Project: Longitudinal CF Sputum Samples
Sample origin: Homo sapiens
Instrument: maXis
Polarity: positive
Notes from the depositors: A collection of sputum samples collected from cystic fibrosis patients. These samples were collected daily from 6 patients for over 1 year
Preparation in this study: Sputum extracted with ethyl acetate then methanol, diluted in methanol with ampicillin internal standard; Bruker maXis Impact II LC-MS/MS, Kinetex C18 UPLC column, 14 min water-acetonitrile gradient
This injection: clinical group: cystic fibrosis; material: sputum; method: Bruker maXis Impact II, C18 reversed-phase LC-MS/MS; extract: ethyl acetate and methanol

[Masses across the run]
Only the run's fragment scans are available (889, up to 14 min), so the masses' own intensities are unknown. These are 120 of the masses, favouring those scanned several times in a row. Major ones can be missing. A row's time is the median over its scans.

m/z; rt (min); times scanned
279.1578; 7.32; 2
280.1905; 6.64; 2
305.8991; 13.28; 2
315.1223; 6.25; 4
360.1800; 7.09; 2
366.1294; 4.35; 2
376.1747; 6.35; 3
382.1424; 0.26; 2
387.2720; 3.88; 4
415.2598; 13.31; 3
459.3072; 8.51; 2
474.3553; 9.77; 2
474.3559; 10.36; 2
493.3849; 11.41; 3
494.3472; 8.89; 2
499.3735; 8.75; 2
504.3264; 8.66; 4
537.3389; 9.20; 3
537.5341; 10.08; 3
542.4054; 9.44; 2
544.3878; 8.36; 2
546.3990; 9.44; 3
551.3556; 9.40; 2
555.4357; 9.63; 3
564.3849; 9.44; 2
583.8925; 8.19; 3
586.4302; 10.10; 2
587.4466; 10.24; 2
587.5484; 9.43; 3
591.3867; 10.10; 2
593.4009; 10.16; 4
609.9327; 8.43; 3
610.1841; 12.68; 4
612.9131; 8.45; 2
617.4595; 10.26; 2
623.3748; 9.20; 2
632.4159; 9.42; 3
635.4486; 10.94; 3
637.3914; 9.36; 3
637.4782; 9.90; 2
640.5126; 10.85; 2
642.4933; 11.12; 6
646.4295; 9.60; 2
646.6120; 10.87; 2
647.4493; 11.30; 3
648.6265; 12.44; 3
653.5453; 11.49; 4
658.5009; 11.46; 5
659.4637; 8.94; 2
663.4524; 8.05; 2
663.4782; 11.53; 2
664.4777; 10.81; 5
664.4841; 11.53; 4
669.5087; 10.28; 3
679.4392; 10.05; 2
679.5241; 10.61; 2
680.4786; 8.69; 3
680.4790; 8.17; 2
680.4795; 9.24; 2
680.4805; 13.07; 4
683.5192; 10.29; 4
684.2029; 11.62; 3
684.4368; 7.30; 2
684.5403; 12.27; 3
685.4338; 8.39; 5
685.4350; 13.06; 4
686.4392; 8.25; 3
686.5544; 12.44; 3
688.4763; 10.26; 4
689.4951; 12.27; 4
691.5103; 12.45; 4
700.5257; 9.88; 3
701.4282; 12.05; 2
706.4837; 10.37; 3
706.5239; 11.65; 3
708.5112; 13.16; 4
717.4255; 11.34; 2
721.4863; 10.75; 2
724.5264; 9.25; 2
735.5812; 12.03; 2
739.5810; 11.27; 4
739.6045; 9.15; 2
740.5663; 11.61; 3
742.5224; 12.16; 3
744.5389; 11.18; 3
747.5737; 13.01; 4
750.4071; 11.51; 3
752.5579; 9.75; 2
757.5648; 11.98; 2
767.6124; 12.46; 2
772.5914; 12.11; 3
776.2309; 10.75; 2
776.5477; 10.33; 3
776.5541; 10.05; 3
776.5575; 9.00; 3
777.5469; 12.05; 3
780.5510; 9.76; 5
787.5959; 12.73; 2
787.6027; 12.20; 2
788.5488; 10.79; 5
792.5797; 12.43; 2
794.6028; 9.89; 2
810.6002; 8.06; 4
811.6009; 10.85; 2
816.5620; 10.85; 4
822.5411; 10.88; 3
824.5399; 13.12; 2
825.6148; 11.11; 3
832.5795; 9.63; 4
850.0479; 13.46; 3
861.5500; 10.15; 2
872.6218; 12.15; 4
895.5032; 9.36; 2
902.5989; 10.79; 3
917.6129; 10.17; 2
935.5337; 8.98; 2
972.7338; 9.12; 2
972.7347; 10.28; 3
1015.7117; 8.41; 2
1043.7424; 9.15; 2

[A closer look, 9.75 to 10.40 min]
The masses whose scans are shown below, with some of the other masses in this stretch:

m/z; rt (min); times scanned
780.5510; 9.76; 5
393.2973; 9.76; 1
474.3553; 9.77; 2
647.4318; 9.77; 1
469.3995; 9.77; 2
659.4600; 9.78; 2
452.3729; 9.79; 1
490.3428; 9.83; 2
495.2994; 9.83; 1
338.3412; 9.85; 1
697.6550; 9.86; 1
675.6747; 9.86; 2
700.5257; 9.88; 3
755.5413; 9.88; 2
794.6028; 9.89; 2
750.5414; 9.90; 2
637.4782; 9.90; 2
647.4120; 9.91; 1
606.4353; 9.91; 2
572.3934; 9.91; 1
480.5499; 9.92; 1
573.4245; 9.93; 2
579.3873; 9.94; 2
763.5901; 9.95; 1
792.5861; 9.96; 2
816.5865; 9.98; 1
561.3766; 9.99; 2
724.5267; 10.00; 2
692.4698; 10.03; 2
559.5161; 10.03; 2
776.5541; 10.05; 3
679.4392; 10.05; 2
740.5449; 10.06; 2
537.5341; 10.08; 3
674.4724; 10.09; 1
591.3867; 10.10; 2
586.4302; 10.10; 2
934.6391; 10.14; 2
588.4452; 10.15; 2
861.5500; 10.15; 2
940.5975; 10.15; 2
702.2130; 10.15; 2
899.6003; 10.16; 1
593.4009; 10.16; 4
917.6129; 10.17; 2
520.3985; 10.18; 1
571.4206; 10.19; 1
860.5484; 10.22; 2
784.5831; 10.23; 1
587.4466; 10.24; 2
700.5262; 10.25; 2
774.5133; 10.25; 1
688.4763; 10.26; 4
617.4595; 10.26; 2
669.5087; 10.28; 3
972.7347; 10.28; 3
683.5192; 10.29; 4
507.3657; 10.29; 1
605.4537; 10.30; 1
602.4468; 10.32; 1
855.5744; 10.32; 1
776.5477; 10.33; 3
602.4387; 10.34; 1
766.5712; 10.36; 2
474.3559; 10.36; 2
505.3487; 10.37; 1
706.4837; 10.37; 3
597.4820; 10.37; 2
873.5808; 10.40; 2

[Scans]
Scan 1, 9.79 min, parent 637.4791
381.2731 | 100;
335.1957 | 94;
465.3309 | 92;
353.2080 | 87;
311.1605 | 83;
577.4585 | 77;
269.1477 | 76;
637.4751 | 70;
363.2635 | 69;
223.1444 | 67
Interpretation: Ion C36H65N2O7+, likely [M+H]+ of C36H64N2O7; structure open. This ion alone may not settle the call.
Peaks: m/z 223.1444 C12H19N2O2+; m/z 269.1477 C13H21N2O4+; m/z 335.1957 C18H27N2O4+; m/z 353.2080 C18H29N2O5+; m/z 363.2635 C21H35N2O3+; m/z 381.2731 C21H37N2O4+; m/z 465.3309 C26H45N2O5+; m/z 577.4585 C34H61N2O5+ (C2H4O2 lost); m/z 637.4751 precursor

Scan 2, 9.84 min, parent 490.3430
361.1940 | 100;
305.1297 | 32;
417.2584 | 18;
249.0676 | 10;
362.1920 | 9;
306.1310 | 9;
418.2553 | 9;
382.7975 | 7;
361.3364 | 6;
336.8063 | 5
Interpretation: Ion formula probably C29H49NO3P+. Class: Benzene and substituted derivatives. A better scan would help confirm this.
Structure candidates for C29H45O3P [M+NH4]+, most likely first: 0.29 bis(2,4-ditert-butylphenyl) methyl phosphite, COP(Oc1ccc(C(C)(C)C)cc1C(C)(C)C)Oc1ccc(C(C)(C)C)cc1C(C)(C)C; 0.08 CC(C)(C)c1ccc(OP(C)(=O)Oc2ccc(C(C)(C)C)cc2C(C)(C)C)c(C(C)(C)C)c1; 0.63 none of these
Peaks: m/z 305.1297 C17H22O3P+; m/z 361.1940 C21H30O3P+

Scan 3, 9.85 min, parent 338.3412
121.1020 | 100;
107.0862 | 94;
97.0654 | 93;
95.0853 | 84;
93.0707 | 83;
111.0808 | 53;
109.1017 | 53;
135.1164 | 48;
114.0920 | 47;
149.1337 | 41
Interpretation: [M+H]+ of C22H43NO. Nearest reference: FA 22:1 amide; the fit is partial. Double-bond position and branching are not determined.
Peaks: m/z 95.0853 C7H11+; m/z 107.0862 C8H11+; m/z 109.1017 C8H13+; m/z 111.0808 C7H11O+; m/z 114.0920 C6H12NO+; m/z 121.1020 C9H13+; m/z 135.1164 C10H15+

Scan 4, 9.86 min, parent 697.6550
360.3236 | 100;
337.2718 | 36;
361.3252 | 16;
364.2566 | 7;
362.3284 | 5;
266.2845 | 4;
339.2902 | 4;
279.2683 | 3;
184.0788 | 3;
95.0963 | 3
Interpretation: Elutes with scan 3, and together they fit one molecule, C22H43NO, as [M+H]+ there and [2M+Na]+ here. The ion is then C44H86N2NaO2+.

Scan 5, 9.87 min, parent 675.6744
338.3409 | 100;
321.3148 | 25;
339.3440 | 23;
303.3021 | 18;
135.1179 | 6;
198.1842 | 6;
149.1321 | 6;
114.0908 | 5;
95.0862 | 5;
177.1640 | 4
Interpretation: Elutes with scan 3, and together they fit one molecule, C22H43NO, as [M+H]+ there and [2M+H]+ here. So this ion is probably C44H87N2O2+.
Peaks: m/z 95.0862 C7H11+; m/z 114.0908 C6H12NO+; m/z 135.1179 C10H15+; m/z 149.1321 C11H17+; m/z 177.1640 C13H21+; m/z 198.1842 C12H24NO+; m/z 321.3148 C22H41O+; m/z 338.3409 C22H44NO+

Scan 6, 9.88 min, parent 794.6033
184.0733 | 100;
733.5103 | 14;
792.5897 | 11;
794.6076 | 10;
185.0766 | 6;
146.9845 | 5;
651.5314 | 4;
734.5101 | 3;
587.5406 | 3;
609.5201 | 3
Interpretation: Ion formula probably C46H85NO7P+. Class: Glycerophospholipids.
Peaks: m/z 146.9845 C4H4O4P+; m/z 184.0733 C5H15NO4P+; m/z 794.6076 precursor

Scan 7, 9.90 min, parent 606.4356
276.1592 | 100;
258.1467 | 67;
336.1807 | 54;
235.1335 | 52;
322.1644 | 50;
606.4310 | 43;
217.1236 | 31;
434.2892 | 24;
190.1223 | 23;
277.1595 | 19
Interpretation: Candidate ion formulas, none certain: C35H60NO7+ 0.65. If C35H60NO7+: fragment formulas: 434.2892 C25H40NO5+, 336.1807 C18H26NO5+, 322.1644 C17H24NO5+, 277.1595 C20H21O+, 276.1592 C16H22NO3+, 258.1467 C16H20NO2+, 235.1335 C14H19O3+, 217.1236 C14H17O2+, 190.1223 C12H16NO+. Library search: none.

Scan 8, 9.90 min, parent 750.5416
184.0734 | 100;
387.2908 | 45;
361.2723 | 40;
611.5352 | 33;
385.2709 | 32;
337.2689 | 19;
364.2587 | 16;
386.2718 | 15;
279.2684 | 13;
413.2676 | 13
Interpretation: Ion formula probably C43H77NO7P+.
Peaks: m/z 184.0734 C5H15NO4P+; m/z 279.2684 C19H35O+; m/z 361.2723 C23H37O3+; m/z 364.2587 C18H39NO4P+

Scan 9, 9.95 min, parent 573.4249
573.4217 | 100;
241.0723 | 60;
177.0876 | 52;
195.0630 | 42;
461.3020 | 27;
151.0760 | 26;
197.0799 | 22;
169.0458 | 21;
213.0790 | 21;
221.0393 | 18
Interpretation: Ion formula probably C32H58N2NaO5+. This ion alone may not settle the call.
Peaks: m/z 151.0760 C9H11O2+; m/z 169.0458 C6H10NaO4+; m/z 197.0799 C10H13O4+; m/z 573.4217 precursor

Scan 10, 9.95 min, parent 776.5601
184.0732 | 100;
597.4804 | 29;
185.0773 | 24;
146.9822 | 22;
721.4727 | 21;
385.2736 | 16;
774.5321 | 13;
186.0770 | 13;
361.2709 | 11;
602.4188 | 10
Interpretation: Ion formula probably C45H79NO7P+.
Peaks: m/z 184.0732 C5H15NO4P+; m/z 361.2709 C23H37O3+; m/z 602.4188 C32H61NO7P+

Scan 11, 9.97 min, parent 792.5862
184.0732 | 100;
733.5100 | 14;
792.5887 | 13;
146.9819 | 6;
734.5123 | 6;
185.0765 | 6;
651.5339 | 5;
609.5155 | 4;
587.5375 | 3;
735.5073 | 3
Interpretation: Neutral losses: C3H9N to 733.5100. No confident formula. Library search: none. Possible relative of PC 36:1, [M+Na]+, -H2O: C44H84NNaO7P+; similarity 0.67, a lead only.

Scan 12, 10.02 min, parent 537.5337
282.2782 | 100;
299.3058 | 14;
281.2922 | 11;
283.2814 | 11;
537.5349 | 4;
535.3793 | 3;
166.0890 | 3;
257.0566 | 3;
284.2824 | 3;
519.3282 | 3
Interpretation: [M+H]+ of C34H68N2O2; a weak lead is N-[2-(hexadecanoylamino)ethyl]hexadecanamide, CCCCCCCCCCCCCCCC(=O)NCCNC(=O)CCCCCCCCCCCCCCC or something close to it. Class: Fatty Acyls.
Peaks: m/z 281.2922 C18H37N2+; m/z 282.2782 C18H36NO+; m/z 299.3058 C18H39N2O+; m/z 537.5349 precursor

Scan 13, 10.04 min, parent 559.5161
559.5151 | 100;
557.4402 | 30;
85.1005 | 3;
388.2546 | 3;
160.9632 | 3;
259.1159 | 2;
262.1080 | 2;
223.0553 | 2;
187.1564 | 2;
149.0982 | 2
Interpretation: Elutes with scan 12, and together they fit one molecule, C34H68N2O2, as [M+H]+ there and [M+Na]+ here. The ion is then C34H68N2NaO2+.

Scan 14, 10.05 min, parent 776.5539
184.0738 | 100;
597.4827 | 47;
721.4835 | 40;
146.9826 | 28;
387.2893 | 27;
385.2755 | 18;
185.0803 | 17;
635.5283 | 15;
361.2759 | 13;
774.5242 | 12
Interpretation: Ion formula probably C45H79NO7P+.
Peaks: m/z 146.9826 C4H4O4P+; m/z 185.0803 C9H13O4+; m/z 387.2893 C25H39O3+

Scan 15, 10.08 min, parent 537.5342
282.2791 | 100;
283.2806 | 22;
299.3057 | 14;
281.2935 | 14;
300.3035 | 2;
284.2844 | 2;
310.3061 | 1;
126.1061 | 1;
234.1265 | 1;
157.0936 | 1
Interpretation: [M+H]+ of C34H68N2O2; a weak lead is N-[2-(hexadecanoylamino)ethyl]hexadecanamide, CCCCCCCCCCCCCCCC(=O)NCCNC(=O)CCCCCCCCCCCCCCC or something close to it. Class: Fatty Acyls.
Peaks: m/z 281.2935 C18H37N2+; m/z 282.2791 C18H36NO+; m/z 299.3057 C18H39N2O+

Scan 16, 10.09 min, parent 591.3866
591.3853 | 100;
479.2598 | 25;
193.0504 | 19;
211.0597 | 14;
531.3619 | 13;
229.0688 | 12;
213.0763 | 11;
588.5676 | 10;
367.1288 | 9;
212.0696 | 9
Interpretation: Ion formula probably C32H56NaO8+. This ion alone may not settle the call.
Peaks: m/z 193.0504 C10H9O4+; m/z 211.0597 C10H11O5+; m/z 213.0763 C10H13O5+; m/z 479.2598 C24H40NaO8+; m/z 531.3619 C30H52NaO6+ (C2H4O2 lost); m/z 591.3853 precursor

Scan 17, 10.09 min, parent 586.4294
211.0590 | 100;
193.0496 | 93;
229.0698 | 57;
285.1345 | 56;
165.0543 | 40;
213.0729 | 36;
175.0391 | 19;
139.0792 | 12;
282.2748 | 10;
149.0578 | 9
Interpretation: Ion formula probably C32H60NO8+.
Peaks: m/z 149.0578 C9H9O2+; m/z 165.0543 C9H9O3+; m/z 175.0391 C10H7O3+; m/z 193.0496 C10H9O4+; m/z 211.0590 C10H11O5+; m/z 229.0698 C10H13O6+; m/z 285.1345 C14H21O6+

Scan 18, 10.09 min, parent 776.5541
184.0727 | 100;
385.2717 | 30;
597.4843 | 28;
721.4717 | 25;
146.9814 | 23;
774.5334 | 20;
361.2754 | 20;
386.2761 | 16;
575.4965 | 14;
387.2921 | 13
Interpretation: Composition C45H79NO7P+; not identified further. Class: Glycerophospholipids. A better scan would help confirm this.
Peaks: m/z 184.0727 C5H15NO4P+

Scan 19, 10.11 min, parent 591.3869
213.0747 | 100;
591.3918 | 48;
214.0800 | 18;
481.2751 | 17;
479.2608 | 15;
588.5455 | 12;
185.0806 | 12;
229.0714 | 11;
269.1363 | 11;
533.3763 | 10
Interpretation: Ion formula probably C32H56NaO8+. This ion alone may not settle the call.
Peaks: m/z 185.0806 C9H13O4+; m/z 229.0714 C10H13O6+; m/z 479.2608 C24H40NaO8+; m/z 533.3763 C30H54NaO6+ (C2H2O2 lost); m/z 591.3918 precursor

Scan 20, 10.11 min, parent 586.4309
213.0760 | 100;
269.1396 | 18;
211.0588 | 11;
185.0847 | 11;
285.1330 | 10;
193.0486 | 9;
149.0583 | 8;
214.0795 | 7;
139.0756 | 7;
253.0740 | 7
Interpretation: Ion formula probably C32H60NO8+.
Peaks: m/z 139.0756 C8H11O2+; m/z 149.0583 C9H9O2+; m/z 193.0486 C10H9O4+; m/z 211.0588 C10H11O5+; m/z 213.0760 C10H13O5+; m/z 269.1396 C14H21O5+; m/z 285.1330 C14H21O6+

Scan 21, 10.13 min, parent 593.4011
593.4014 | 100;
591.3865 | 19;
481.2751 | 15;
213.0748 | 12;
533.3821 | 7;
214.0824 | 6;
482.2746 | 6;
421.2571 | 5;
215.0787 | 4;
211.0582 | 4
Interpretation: Composition C32H58NaO8+; not identified further.
Peaks: m/z 421.2571 C22H38NaO6+; m/z 481.2751 C24H42NaO8+; m/z 593.4014 precursor

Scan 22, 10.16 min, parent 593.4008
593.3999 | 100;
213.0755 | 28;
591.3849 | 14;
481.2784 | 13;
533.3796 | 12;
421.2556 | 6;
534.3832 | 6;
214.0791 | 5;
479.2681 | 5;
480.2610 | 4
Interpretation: [M+Na]+ of C32H58O8; best candidate, uncertain: tris(2-ethylhexyl) 2-acetyloxypropane-1,2,3-tricarboxylate, CCCCC(CC)COC(=O)CC(CC(=O)OCC(CC)CCCC)(OC(C)=O)C(=O)OCC(CC)CCCC.
Structure candidates for C32H58O8 [M+Na]+, most likely first: 0.55 tris(2-ethylhexyl) 2-acetyloxypropane-1,2,3-tricarboxylate, CCCCC(CC)COC(=O)CC(CC(=O)OCC(CC)CCCC)(OC(C)=O)C(=O)OCC(CC)CCCC; 0.06 CC(=O)OC(CC(=O)OCCCCCC(C)C)(CC(=O)OCCCCCC(C)C)C(=O)OCCCCCC(C)C; 0.39 none of these
Peaks: m/z 213.0755 C10H13O5+; m/z 421.2556 C22H38NaO6+; m/z 481.2784 C24H42NaO8+; m/z 533.3796 C30H54NaO6+ (C2H4O2 lost); m/z 593.3999 precursor

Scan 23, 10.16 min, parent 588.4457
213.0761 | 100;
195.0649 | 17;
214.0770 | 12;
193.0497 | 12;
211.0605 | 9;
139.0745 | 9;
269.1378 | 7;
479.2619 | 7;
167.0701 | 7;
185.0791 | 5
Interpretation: Comes out with scan 22, and the two masses fit one molecule, C32H58O8, as [M+Na]+ there and [M+NH4]+ here. The ion is then C32H62NO8+.
Structure candidates for C32H58O8 [M+NH4]+, most likely first: 0.22 tris(2-ethylhexyl) 2-acetyloxypropane-1,2,3-tricarboxylate, CCCCC(CC)COC(=O)CC(CC(=O)OCC(CC)CCCC)(OC(C)=O)C(=O)OCC(CC)CCCC; 0.78 none of these
Peaks: m/z 139.0745 C8H11O2+; m/z 167.0701 C9H11O3+; m/z 185.0791 C9H13O4+; m/z 193.0497 C10H9O4+; m/z 195.0649 C10H11O4+; m/z 211.0605 C10H11O5+; m/z 213.0761 C10H13O5+; m/z 269.1378 C14H21O5+

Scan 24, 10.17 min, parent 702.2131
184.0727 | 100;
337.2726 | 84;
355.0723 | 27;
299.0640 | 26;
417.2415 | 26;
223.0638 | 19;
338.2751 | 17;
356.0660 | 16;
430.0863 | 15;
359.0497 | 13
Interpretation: Reads as siloxane background ion. A better scan would help confirm this.

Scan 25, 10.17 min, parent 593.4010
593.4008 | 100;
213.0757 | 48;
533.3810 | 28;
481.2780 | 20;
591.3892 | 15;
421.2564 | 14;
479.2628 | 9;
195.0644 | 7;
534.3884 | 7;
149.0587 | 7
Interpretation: [M+Na]+ of C32H58O8; best candidate, uncertain: tris(2-ethylhexyl) 2-acetyloxypropane-1,2,3-tricarboxylate, CCCCC(CC)COC(=O)CC(CC(=O)OCC(CC)CCCC)(OC(C)=O)C(=O)OCC(CC)CCCC.
Structure candidates for C32H58O8 [M+Na]+, most likely first: 0.57 tris(2-ethylhexyl) 2-acetyloxypropane-1,2,3-tricarboxylate, CCCCC(CC)COC(=O)CC(CC(=O)OCC(CC)CCCC)(OC(C)=O)C(=O)OCC(CC)CCCC; 0.06 CC(=O)OC(CC(=O)OCCCCCC(C)C)(CC(=O)OCCCCCC(C)C)C(=O)OCCCCCC(C)C; 0.37 none of these
Peaks: m/z 149.0587 C9H9O2+; m/z 195.0644 C10H11O4+; m/z 213.0757 C10H13O5+; m/z 421.2564 C22H38NaO6+; m/z 479.2628 C24H40NaO8+; m/z 481.2780 C24H42NaO8+; m/z 533.3810 C30H54NaO6+ (C2H4O2 lost); m/z 593.4008 precursor

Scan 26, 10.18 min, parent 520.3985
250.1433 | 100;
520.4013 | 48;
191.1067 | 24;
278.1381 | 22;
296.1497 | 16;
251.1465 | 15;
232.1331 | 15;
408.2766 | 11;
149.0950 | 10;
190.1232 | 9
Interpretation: Candidate ion formulas, none certain: C31H54NO5+ 0.65. If C31H54NO5+: fragments: 408.2766 C23H38NO5+, 296.1497 C15H22NO5+, 278.1381 C15H20NO4+, 250.1433 C14H20NO3+, 232.1331 C14H18NO2+, 191.1067 C12H15O2+, 190.1232 C12H16NO+, 149.0950 C10H13O+. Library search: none.

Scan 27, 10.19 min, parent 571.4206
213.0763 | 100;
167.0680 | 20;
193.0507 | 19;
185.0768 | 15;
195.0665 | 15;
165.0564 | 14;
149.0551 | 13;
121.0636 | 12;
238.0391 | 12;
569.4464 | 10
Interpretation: Appears at about the same time as scan 22, and together they fit one molecule, C32H58O8, as [M+Na]+ there and [M+H]+ here. [M+H]+ of C32H58O8; best candidate, uncertain: tris(2-ethylhexyl) 2-acetyloxypropane-1,2,3-tricarboxylate, CCCCC(CC)COC(=O)CC(CC(=O)OCC(CC)CCCC)(OC(C)=O)C(=O)OCC(CC)CCCC. This ion alone may not settle the call.
Peaks: m/z 121.0636 C8H9O+; m/z 193.0507 C10H9O4+; m/z 213.0763 C10H13O5+

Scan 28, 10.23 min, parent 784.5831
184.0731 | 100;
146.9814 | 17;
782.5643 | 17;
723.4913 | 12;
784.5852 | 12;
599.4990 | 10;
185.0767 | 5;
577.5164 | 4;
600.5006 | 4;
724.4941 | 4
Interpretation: Ion C44H83NO8P+, likely [M+H]+ of C44H82NO8P; structure open.
Peaks: m/z 184.0731 C5H15NO4P+; m/z 577.5164 C37H69O4+; m/z 599.4990 C39H67O4+; m/z 784.5852 precursor

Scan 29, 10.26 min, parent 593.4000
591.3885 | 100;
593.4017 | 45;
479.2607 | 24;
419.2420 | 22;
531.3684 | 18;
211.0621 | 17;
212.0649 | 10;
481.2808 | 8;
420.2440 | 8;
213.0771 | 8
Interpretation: Composition C32H58NaO8+; not identified further. A better scan would help confirm this.

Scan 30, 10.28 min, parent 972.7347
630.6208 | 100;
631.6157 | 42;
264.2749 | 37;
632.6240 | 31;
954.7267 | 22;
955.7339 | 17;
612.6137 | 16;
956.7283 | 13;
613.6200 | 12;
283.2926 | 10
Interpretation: Probably Hex2Cer 42:2;O2, C54H101NO13, as [M+H]+.
Peaks: m/z 630.6208 C42H80NO2+; m/z 954.7267 C54H100NO12+ (H2O lost)

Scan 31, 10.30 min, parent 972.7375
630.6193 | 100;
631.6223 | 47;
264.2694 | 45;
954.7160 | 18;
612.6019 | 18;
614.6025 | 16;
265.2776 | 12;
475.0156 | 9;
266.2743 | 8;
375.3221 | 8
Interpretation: Ion C54H102NO13+, likely [M+H]+ of C54H101NO13; structure open. Class: Sphingolipids.
Peaks: m/z 264.2694 C18H34N+; m/z 375.3221 C25H43O2+; m/z 612.6019 C42H78NO+; m/z 614.6025 C38H80NO4+; m/z 630.6193 C42H80NO2+; m/z 954.7160 C54H100NO12+ (H2O lost)

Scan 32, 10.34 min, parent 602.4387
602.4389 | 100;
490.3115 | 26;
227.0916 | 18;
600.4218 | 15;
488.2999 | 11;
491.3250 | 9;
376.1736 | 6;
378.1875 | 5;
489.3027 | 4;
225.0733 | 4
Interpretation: Candidate ion formulas, none certain: C36H60NO6+ 0.32. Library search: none.

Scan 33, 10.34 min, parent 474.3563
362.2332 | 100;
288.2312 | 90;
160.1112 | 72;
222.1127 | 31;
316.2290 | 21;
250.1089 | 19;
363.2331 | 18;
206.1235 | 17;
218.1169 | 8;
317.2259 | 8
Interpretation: Composition C29H48NO4+; not identified further.
Peaks: m/z 160.1112 C11H14N+; m/z 218.1169 C13H16NO2+; m/z 222.1127 C12H16NO3+; m/z 250.1089 C13H16NO4+; m/z 288.2312 C19H30NO+; m/z 316.2290 C20H30NO2+; m/z 362.2332 C21H32NO4+

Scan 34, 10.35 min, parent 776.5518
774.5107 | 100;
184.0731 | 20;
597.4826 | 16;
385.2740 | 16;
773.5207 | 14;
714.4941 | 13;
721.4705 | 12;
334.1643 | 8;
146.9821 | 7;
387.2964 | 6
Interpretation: Ion formula probably C45H79NO7P+. A better scan would help confirm this. Some main peaks are unassigned, so the spectrum may be mixed.

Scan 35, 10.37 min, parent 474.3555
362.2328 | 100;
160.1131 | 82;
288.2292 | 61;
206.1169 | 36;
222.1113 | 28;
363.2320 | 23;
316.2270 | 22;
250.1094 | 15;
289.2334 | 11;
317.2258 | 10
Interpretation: Composition C29H48NO4+; not identified further.
Peaks: m/z 160.1131 C11H14N+; m/z 206.1169 C12H16NO2+; m/z 222.1113 C12H16NO3+; m/z 316.2270 C20H30NO2+; m/z 362.2328 C21H32NO4+

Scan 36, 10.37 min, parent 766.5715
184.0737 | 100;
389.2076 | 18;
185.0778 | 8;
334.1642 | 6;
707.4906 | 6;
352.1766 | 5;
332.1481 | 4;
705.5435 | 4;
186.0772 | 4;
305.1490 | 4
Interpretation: Composition C44H81NO7P+; not identified further.

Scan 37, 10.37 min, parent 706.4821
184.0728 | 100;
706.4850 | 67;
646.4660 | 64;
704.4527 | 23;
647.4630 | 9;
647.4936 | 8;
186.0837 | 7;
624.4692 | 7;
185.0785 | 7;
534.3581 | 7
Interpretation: ether phosphatidylcholine; PC O-32:7; C40H68NO7P; [M+H]+. Only the total of carbons and double bonds is known.
Peaks: m/z 184.0728 C5H15NO4P+; m/z 534.3581 C27H53NO7P+; m/z 624.4692 C36H67NO5P+ (C4H2O2 lost); m/z 706.4850 precursor

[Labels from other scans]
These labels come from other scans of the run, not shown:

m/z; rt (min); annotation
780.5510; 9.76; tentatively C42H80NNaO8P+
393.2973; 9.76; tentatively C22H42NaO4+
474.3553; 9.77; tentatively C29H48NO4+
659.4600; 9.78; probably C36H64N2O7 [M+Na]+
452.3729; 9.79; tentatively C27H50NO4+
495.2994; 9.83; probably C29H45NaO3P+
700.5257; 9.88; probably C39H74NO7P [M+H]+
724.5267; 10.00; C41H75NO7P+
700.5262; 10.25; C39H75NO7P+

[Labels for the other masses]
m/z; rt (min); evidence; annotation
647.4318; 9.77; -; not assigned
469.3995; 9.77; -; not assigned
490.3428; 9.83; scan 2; tentatively C29H49NO3P+
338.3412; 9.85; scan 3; tentatively FA 22:1 amide or an isomer, C22H43NO [M+H]+, usually a lab contaminant
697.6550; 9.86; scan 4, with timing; probably [2M+Na]+ of the molecule that gives 338.3412 (tentatively FA 22:1 amide or an isomer), usually a lab contaminant
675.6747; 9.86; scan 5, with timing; probably [2M+H]+ of the molecule that gives 338.3412 (tentatively FA 22:1 amide or an isomer), usually a lab contaminant
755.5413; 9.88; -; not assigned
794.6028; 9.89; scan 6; tentatively C46H85NO7P+
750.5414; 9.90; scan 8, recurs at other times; tentatively C43H77NO7P+ (perhaps background, or a peak's tail)
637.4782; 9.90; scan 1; probably C36H64N2O7 [M+H]+
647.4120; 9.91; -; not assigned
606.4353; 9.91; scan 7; not assigned
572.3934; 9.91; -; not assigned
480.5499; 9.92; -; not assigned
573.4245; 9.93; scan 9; tentatively C32H58N2NaO5+
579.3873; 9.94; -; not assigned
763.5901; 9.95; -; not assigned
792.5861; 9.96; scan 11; not assigned
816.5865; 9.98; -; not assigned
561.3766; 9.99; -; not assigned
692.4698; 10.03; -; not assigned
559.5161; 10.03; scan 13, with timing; probably [M+Na]+ of the molecule that gives 537.5341 (tentatively N-[2-(hexadecanoylamino)ethyl]hexadecanamide or an isomer), usually a lab contaminant
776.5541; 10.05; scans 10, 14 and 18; tentatively C45H79NO7P+
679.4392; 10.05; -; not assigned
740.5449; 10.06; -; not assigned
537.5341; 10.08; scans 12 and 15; tentatively N-[2-(hexadecanoylamino)ethyl]hexadecanamide or an isomer, C34H68N2O2 [M+H]+, usually a lab contaminant
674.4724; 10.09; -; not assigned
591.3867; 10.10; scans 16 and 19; tentatively C32H56NaO8+
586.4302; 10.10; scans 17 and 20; tentatively C32H60NO8+
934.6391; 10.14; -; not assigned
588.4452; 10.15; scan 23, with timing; probably [M+NH4]+ of the molecule that gives 571.4206 (C32H58O8), usually a lab contaminant
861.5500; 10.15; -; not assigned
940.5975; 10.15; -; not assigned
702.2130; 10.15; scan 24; probably a siloxane background ion
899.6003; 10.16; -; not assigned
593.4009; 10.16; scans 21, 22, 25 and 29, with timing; probably [M+Na]+ of the molecule that gives 571.4206 (C32H58O8), usually a lab contaminant
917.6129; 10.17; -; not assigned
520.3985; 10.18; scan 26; not assigned
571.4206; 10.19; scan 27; tentatively tris(2-ethylhexyl) 2-acetyloxypropane-1,2,3-tricarboxylate, C32H58O8 [M+H]+, usually a lab contaminant
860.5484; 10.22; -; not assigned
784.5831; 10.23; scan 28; probably C44H82NO8P [M+H]+
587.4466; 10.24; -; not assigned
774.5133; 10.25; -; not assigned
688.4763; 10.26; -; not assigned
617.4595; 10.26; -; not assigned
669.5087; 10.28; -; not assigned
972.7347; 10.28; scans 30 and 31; likely Hex2Cer 42:2;O2, C54H101NO13 [M+H]+
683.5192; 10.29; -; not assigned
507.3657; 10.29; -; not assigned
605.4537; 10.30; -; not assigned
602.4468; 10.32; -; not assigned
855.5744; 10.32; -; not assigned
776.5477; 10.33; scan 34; tentatively C45H79NO7P+ (the spectrum may be mixed)
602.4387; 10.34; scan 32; not assigned
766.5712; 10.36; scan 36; C44H81NO7P+
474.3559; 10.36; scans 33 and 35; C29H48NO4+
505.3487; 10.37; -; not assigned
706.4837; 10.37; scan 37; PC O-32:7, C40H68NO7P [M+H]+
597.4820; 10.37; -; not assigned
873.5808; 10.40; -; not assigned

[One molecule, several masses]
- At 9.85 min, 3 masses probably come from one molecule, tentatively FA 22:1 amide or an isomer (C22H43NO), usually a lab contaminant: 338.3412 [M+H]+, 675.6747 [2M+H]+ and 697.6550 [2M+Na]+.
- At 10.08 min, 2 masses probably come from one molecule, tentatively N-[2-(hexadecanoylamino)ethyl]hexadecanamide or an isomer (C34H68N2O2), usually a lab contaminant: 537.5341 [M+H]+ and 559.5161 [M+Na]+.
- At 10.19 min, 3 masses probably come from one molecule, tentatively tris(2-ethylhexyl) 2-acetyloxypropane-1,2,3-tricarboxylate (C32H58O8), usually a lab contaminant: 571.4206 [M+H]+, 593.4009 [M+Na]+ and 588.4452 [M+NH4]+.